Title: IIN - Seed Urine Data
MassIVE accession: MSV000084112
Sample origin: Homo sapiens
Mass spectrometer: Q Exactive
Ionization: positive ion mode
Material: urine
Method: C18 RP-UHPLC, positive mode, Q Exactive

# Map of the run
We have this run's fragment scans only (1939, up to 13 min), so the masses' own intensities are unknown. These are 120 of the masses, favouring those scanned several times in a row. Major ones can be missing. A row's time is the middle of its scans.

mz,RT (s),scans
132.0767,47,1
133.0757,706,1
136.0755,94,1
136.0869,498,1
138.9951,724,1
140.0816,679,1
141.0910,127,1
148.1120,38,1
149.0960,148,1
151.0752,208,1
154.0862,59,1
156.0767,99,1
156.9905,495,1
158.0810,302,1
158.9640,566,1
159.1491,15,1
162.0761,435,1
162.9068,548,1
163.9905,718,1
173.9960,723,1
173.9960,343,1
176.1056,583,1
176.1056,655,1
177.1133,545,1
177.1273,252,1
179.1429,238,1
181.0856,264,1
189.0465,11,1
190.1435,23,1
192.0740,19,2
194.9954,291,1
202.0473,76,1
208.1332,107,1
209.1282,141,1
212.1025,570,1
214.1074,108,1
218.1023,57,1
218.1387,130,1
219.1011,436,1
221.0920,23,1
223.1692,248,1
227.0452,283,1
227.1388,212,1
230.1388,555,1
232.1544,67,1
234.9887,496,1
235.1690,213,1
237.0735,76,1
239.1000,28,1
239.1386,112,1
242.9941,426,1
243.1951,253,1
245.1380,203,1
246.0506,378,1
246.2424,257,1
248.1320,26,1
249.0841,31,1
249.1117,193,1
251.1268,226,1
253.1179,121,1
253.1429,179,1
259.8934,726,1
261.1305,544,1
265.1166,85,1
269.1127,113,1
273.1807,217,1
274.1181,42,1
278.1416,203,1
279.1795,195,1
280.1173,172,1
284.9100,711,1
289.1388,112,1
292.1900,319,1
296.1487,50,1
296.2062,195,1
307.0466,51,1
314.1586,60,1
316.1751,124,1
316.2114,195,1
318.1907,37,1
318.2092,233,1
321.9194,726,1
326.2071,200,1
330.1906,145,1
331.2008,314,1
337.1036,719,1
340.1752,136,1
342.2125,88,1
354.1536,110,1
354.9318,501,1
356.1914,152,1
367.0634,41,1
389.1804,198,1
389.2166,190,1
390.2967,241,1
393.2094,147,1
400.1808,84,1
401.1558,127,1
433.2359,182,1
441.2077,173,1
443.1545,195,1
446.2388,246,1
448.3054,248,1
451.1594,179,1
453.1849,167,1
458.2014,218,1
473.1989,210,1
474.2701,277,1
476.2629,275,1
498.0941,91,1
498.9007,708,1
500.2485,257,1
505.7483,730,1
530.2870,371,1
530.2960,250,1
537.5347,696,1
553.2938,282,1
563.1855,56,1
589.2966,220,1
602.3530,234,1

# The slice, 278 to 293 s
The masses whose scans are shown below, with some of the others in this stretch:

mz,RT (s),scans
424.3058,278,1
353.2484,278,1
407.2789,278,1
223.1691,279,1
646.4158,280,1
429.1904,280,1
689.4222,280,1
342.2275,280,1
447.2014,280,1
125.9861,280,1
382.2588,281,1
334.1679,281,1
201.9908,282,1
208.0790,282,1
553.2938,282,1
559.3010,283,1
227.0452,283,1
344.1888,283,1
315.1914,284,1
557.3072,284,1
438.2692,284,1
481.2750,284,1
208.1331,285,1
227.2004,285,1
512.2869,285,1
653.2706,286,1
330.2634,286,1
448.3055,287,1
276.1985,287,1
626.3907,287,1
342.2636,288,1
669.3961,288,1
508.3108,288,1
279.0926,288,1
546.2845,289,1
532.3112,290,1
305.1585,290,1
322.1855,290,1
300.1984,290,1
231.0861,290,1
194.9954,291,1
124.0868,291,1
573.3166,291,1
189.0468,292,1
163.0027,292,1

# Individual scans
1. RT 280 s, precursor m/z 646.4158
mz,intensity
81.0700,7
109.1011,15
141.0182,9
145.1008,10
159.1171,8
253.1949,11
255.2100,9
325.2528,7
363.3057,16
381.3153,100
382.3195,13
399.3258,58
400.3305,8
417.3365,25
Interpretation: C33H60NO11+; most likely C33H56O11 as [M+NH4]+. No structure assigned.

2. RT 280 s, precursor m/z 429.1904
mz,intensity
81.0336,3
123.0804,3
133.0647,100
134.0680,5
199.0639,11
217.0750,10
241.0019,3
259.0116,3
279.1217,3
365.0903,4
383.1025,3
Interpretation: Tentative composition C24H29O7+.
Peak assignments:
  133.0647 = C9H9O+

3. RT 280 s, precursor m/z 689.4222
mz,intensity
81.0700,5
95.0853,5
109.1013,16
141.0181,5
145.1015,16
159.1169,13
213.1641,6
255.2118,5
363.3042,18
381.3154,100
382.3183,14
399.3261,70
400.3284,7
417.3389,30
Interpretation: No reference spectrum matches. No confident formula. Small ions: 159.1169 C12H15+, 145.1015 C11H13+, 109.1013 C8H13+, 95.0853 C7H11+.

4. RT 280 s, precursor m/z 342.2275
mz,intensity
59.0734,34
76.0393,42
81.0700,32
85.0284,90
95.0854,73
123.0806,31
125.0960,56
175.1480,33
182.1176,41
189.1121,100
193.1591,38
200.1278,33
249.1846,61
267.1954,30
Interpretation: Lipid: CAR 11:2;O (C18H31NO5, [M+H]+).
Peak assignments:
  267.1954 = C16H27O3+ (loss of C2H5NO2)
  249.1846 = C16H25O2+ (loss of C2H7NO3)
  200.1278 = C10H18NO3+
  193.1591 = C13H21O+
  189.1121 = C9H17O4+
  182.1176 = C10H16NO2+
  175.1480 = C13H19+
  125.0960 = C8H13O+
  123.0806 = C8H11O+
  95.0854 = C7H11+
  85.0284 = C4H5O2+
  81.0700 = C6H9+
  76.0393 = C2H6NO2+

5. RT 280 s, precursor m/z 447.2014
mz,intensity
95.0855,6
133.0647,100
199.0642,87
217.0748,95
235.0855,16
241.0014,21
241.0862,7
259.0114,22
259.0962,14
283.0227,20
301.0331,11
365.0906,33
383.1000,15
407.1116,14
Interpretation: Tentative composition C24H31O8+. This scan alone may not settle the call. Some main peaks are unassigned, so the spectrum may be mixed.

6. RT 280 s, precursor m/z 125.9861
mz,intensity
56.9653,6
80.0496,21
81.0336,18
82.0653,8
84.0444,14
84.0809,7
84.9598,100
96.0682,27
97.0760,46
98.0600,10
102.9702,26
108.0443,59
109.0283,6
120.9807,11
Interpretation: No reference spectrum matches. No confident formula.

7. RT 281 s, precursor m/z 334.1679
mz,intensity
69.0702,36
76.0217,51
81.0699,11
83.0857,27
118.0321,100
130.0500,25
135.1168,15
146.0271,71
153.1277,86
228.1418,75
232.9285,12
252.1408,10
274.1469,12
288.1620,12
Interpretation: C15H28NO5S+; most likely C15H27NO5S as [M+H]+. No structure assigned.
Possible structures for C15H27NO5S [M+H]+ (probability):
  11% CCCCCCCC(CC(=O)O)SCC(NC(C)=O)C(=O)O (in silico)
  4% CCCCCCCC(O)CC(=O)SCC(NC(C)=O)C(=O)O (in silico)
  85% something else
Peak assignments:
  288.1620 = C14H26NO3S+ (loss of CH2O2)
  274.1469 = C13H24NO3S+ (loss of C2H4O2)
  252.1408 = C14H22NOS+
  228.1418 = C12H22NOS+
  153.1277 = C10H17O+
  146.0271 = C5H8NO2S+
  135.1168 = C10H15+
  130.0500 = C5H8NO3+
  118.0321 = C4H8NOS+
  83.0857 = C6H11+
  81.0699 = C6H9+
  76.0217 = C2H6NS+
  69.0702 = C5H9+

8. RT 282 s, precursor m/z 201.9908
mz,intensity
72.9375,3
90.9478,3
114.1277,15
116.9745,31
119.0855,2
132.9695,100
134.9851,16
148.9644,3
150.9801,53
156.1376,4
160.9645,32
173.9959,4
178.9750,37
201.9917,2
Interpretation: Reads as inorganic or metal-containing ion.

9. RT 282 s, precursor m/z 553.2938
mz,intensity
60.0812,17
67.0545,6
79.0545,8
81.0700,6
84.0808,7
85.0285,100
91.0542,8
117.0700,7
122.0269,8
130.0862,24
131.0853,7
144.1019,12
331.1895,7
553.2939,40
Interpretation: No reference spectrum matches. Tentative formulas, best first: C28H45N2O7S+ 0.50. Small ions: 144.1019 C7H14NO2+, 131.0853 C10H11+, 130.0862 C6H12NO2+, 117.0700 C9H9+, 91.0542 C7H7+, 85.0285 C4H5O2+, 84.0808 C5H10N+, 81.0700 C6H9+, 79.0545 C6H7+, 67.0545 C5H7+, 60.0812 C3H10N+.

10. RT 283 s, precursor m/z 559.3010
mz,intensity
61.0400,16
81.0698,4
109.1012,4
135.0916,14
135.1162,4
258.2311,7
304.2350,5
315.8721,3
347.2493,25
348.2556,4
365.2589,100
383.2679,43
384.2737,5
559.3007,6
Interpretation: Tentative composition C30H43N2O8+.
Peak assignments:
  559.3007 = C30H43N2O8+ precursor
  383.2679 = C24H35N2O2+
  365.2589 = C24H33N2O+
  347.2493 = C24H31N2+
  135.1162 = C10H15+
  135.0916 = C8H11N2+
  109.1012 = C8H13+

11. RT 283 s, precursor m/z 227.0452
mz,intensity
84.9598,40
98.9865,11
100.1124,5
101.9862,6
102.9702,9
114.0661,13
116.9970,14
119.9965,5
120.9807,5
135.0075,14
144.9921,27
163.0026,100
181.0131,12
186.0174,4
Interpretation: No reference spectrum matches. No confident formula.

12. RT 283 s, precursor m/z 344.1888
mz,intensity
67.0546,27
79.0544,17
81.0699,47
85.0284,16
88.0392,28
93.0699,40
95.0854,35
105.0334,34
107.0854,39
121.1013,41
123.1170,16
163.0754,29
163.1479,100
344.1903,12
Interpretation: Tentative composition C17H30NO4S+.
Peak assignments:
  344.1903 = C17H30NO4S+ precursor
  163.1479 = C12H19+
  163.0754 = C10H11O2+
  123.1170 = C9H15+
  121.1013 = C9H13+
  107.0854 = C8H11+
  105.0334 = C7H5O+
  95.0854 = C7H11+
  93.0699 = C7H9+
  88.0392 = C3H6NO2+
  85.0284 = C4H5O2+
  81.0699 = C6H9+
  79.0544 = C6H7+
  67.0546 = C5H7+

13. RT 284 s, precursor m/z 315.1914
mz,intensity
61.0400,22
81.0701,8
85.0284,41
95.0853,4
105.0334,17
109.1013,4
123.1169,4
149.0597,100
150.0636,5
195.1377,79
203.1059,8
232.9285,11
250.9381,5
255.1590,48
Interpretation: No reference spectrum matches. Tentative formulas, best first: C15H27N2O5+ 0.54. If right, neutral C15H26N2O5, [M+H]+. If C15H27N2O5+: peaks explained: 255.1590 C14H23O4+, 203.1059 C13H15O2+, 195.1377 C12H19O2+, 149.0597 C9H9O2+, 123.1169 C9H15+, 109.1013 C8H13+, 105.0334 C7H5O+, 85.0284 C4H5O2+, 81.0701 C6H9+.

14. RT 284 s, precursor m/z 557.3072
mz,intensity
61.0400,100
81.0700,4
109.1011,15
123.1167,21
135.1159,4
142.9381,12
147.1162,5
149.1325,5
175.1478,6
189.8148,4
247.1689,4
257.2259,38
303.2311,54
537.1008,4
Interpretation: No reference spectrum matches. Tentative formulas, best first: C27H45N2O10+ 0.12. Small ions: 147.1162 C11H15+, 123.1167 C9H15+, 109.1011 C8H13+.

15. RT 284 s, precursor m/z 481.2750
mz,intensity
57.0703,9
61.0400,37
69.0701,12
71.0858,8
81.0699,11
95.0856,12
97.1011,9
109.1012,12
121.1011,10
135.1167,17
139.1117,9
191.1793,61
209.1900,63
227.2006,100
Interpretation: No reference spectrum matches. Tentative formulas, best first: C21H41N2O10+ 0.66. If C21H41N2O10+: peaks explained: 227.2006 C14H27O2+, 209.1900 C14H25O+, 191.1793 C14H23+, 139.1117 C9H15O+, 135.1167 C10H15+, 121.1011 C9H13+, 109.1012 C8H13+, 97.1011 C7H13+, 95.0856 C7H11+, 81.0699 C6H9+, 71.0858 C5H11+, 69.0701 C5H9+, 57.0703 C4H9+.

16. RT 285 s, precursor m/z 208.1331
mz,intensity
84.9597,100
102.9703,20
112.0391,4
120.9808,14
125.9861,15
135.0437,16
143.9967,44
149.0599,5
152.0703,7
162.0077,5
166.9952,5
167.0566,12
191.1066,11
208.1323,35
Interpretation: Tentative composition C12H18NO2+. The call may need more than this one scan. Some main peaks are unassigned, so the spectrum may be mixed.

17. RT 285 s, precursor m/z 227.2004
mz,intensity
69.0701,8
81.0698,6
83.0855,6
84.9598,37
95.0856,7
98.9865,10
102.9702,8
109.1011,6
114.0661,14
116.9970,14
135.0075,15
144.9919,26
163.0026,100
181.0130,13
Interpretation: Ion formula C14H27O2+; adduct and structure open. This scan alone may not settle the call. Some main peaks are unassigned, so the spectrum may be mixed.

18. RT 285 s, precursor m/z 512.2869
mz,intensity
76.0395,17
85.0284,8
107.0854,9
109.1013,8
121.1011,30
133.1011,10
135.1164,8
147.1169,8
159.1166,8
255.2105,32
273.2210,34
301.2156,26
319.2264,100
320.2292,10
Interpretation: C26H42NO9+; most likely C26H38O9 as [M+NH4]+. No structure assigned.
Peak assignments:
  319.2264 = C20H31O3+
  301.2156 = C20H29O2+
  273.2210 = C19H29O+
  255.2105 = C19H27+
  159.1166 = C12H15+
  147.1169 = C11H15+
  135.1164 = C10H15+
  133.1011 = C10H13+
  121.1011 = C9H13+
  109.1013 = C8H13+
  107.0854 = C8H11+
  85.0284 = C4H5O2+

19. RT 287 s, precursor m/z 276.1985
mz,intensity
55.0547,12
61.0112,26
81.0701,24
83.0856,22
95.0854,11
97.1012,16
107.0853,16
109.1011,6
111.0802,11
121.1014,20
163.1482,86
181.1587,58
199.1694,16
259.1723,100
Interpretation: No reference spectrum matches. Tentative formulas, best first: C14H30NO2S+ 0.86. If right, neutral C14H29NO2S, [M+H]+. If C14H30NO2S+: assigned ions: 259.1723 C14H27O2S+, 199.1694 C12H23O2+, 181.1587 C12H21O+, 163.1482 C12H19+, 121.1014 C9H13+, 111.0802 C7H11O+, 109.1011 C8H13+, 107.0853 C8H11+, 97.1012 C7H13+, 95.0854 C7H11+, 83.0856 C6H11+, 81.0701 C6H9+, 61.0112 C2H5S+, 55.0547 C4H7+. Mass differences fit NH3 to 259.1723.

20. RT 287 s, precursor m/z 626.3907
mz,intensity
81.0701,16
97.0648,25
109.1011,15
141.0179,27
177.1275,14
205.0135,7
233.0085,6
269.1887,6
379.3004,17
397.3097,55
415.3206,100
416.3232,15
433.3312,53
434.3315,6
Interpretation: C33H56NO10+; most likely C33H52O10 as [M+NH4]+. No structure assigned. Class: Steroids and steroid derivatives.
Peak assignments:
  433.3312 = C27H45O4+
  415.3206 = C27H43O3+
  397.3097 = C27H41O2+
  177.1275 = C12H17O+
  141.0179 = C6H5O4+
  109.1011 = C8H13+
  97.0648 = C6H9O+
  81.0701 = C6H9+

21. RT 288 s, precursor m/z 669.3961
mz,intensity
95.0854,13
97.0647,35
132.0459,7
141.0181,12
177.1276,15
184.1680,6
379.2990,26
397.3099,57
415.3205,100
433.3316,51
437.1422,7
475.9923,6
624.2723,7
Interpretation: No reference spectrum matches. Tentative formulas, best first: C37H58NaO9+ 0.56; C34H57N2O11+ 0.15. If right, neutral C37H58O9, [M+Na]+. If C37H58NaO9+: fragment formulas: 433.3316 C27H45O4+, 415.3205 C27H43O3+, 397.3099 C27H41O2+, 379.2990 C27H39O+, 177.1276 C12H17O+, 141.0181 C6H5O4+, 97.0647 C6H9O+, 95.0854 C7H11+.

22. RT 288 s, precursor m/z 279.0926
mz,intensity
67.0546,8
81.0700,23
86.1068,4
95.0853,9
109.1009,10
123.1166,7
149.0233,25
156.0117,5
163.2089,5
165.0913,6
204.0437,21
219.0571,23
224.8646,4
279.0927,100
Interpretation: Ion formula C18H16OP+; adduct and structure open. This scan alone may not settle the call.

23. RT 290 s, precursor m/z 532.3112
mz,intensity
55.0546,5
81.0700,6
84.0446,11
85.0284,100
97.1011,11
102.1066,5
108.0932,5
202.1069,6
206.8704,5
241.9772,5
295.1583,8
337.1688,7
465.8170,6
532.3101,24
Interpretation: Tentative composition C26H46NO10+. This ion alone may not settle the call.
Peak assignments:
  532.3101 = C26H46NO10+ precursor
  202.1069 = C9H16NO4+
  97.1011 = C7H13+
  85.0284 = C4H5O2+
  84.0446 = C4H6NO+
  81.0700 = C6H9+
  55.0546 = C4H7+

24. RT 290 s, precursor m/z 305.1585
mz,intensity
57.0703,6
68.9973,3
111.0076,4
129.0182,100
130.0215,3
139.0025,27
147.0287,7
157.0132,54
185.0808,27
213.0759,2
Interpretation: [M+H]+ of C14H24O7; a weak lead is 5-butoxy-3-butoxycarbonyl-3-hydroxy-5-oxopentanoic acid, CCCCOC(=O)CC(O)(CC(=O)O)C(=O)OCCCC or something close to it.
Possible structures for C14H24O7 [M+H]+ (probability):
  36% 5-butoxy-3-butoxycarbonyl-3-hydroxy-5-oxopentanoic acid, CCCCOC(=O)CC(O)(CC(=O)O)C(=O)OCCCC
  22% 1,3-Dibutyl citrate, CCCCOC(=O)CC(O)(CC(=O)OCCCC)C(=O)O
  3% CCCCOC(=O)CC(O)(CC(=O)OCC)C(=O)OCC
  39% something else
Peak assignments:
  185.0808 = C9H13O4+
  157.0132 = C6H5O5+
  147.0287 = C5H7O5+
  129.0182 = C5H5O4+
  111.0076 = C5H3O3+
  57.0703 = C4H9+

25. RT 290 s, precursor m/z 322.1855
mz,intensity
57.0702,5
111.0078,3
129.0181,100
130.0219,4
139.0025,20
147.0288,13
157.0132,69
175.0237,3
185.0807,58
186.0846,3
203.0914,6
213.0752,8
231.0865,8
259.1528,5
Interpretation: Elutes with scan 24, and the two masses fit one molecule, C14H24O7, as [M+H]+ there and [M+NH4]+ here. From this scan alone: [M+NH4]+ of C14H24O7; a weak lead is 1,3-Dibutyl citrate, CCCCOC(=O)CC(O)(CC(=O)OCCCC)C(=O)O or something close to it. Class: Carboxylic acids and derivatives.
Possible structures for C14H24O7 [M+NH4]+ (probability):
  28% 1,3-Dibutyl citrate, CCCCOC(=O)CC(O)(CC(=O)OCCCC)C(=O)O
  9% 5-butoxy-3-butoxycarbonyl-3-hydroxy-5-oxopentanoic acid, CCCCOC(=O)CC(O)(CC(=O)O)C(=O)OCCCC
  63% something else
Peak assignments:
  203.0914 = C9H15O5+
  157.0132 = C6H5O5+
  147.0288 = C5H7O5+
  129.0181 = C5H5O4+
  57.0702 = C4H9+

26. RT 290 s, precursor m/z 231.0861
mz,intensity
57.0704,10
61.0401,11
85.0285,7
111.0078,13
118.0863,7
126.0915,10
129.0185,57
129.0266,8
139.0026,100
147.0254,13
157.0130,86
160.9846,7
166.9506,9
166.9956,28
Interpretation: Tentative composition C10H15O6+. The call may need more than this one scan. Some main peaks are unassigned, so the spectrum may be mixed.

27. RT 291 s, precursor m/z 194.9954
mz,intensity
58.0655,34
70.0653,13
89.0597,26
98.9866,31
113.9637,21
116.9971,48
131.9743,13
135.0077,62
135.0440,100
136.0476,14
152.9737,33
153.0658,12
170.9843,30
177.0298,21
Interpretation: Probably not a sample metabolite as such: calcium adduct ion, CaC2H8N4O2Cl+.

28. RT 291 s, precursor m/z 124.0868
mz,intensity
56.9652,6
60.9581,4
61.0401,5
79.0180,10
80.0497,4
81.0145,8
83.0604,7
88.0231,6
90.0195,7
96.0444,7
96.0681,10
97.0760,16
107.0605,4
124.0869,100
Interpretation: Ion formula C6H10N3+; adduct and structure open.

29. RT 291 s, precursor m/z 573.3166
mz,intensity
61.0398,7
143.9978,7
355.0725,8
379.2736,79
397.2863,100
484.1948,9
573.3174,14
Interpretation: Tentative composition C31H45N2O8+.
Peak assignments:
  573.3174 = C31H45N2O8+ precursor
  397.2863 = C25H37N2O2+
  379.2736 = C25H35N2O+

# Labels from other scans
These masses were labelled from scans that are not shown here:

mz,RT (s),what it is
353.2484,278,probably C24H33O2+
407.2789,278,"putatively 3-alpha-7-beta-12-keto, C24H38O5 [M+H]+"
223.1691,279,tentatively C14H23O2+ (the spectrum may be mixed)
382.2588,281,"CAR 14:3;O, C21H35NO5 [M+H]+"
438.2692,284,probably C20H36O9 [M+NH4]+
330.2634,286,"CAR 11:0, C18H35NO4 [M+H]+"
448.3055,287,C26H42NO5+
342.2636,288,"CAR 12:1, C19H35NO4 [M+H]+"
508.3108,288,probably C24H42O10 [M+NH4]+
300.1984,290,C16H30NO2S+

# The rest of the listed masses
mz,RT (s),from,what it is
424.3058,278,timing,probably [M+NH4]+ of the molecule that gives 407.2789 (putatively 3-alpha-7-beta-12-keto)
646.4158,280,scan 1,probably C33H56O11 [M+NH4]+
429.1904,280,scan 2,tentatively C24H29O7+
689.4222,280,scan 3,unknown
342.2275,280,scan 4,"CAR 11:2;O, C18H31NO5 [M+H]+"
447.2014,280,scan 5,tentatively C24H31O8+ (the spectrum may be mixed)
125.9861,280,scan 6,unknown
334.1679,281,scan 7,probably C15H27NO5S [M+H]+
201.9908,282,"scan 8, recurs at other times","probably an inorganic or metal-containing ion (perhaps background, or a peak's tail)"
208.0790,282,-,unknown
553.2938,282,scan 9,unknown
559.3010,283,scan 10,tentatively C30H43N2O8+
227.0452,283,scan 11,unknown
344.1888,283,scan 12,tentatively C17H30NO4S+
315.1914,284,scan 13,unknown
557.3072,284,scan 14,unknown
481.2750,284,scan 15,unknown
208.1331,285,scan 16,tentatively C12H18NO2+ (the spectrum may be mixed)
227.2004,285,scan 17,probably C14H27O2+ (the spectrum may be mixed)
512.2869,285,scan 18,probably C26H38O9 [M+NH4]+
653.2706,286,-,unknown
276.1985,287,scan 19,unknown
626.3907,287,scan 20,probably C33H52O10 [M+NH4]+
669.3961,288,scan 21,unknown
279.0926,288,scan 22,probably C18H16OP+
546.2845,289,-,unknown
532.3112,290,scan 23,tentatively C26H46NO10+
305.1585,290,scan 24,"tentatively 5-butoxy-3-butoxycarbonyl-3-hydroxy-5-oxopentanoic acid or an isomer, C14H24O7 [M+H]+"
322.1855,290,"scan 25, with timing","tentatively 1,3-Dibutyl citrate or an isomer, C14H24O7 [M+NH4]+, usually a lab contaminant, though it may just be [M+NH4]+ of the molecule that gives 305.1585 (C14H24O7)"
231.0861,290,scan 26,tentatively C10H15O6+ (the spectrum may be mixed)
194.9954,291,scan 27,probably a calcium adduct ion
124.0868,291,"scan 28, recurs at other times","probably C6H10N3+ (perhaps background, or a peak's tail)"
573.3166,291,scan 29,tentatively C31H45N2O8+
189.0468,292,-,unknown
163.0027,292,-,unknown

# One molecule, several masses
- At 278 s, 2 masses probably come from one molecule, putatively 3-alpha-7-beta-12-keto (C24H38O5): 407.2789 [M+H]+ and 424.3058 [M+NH4]+.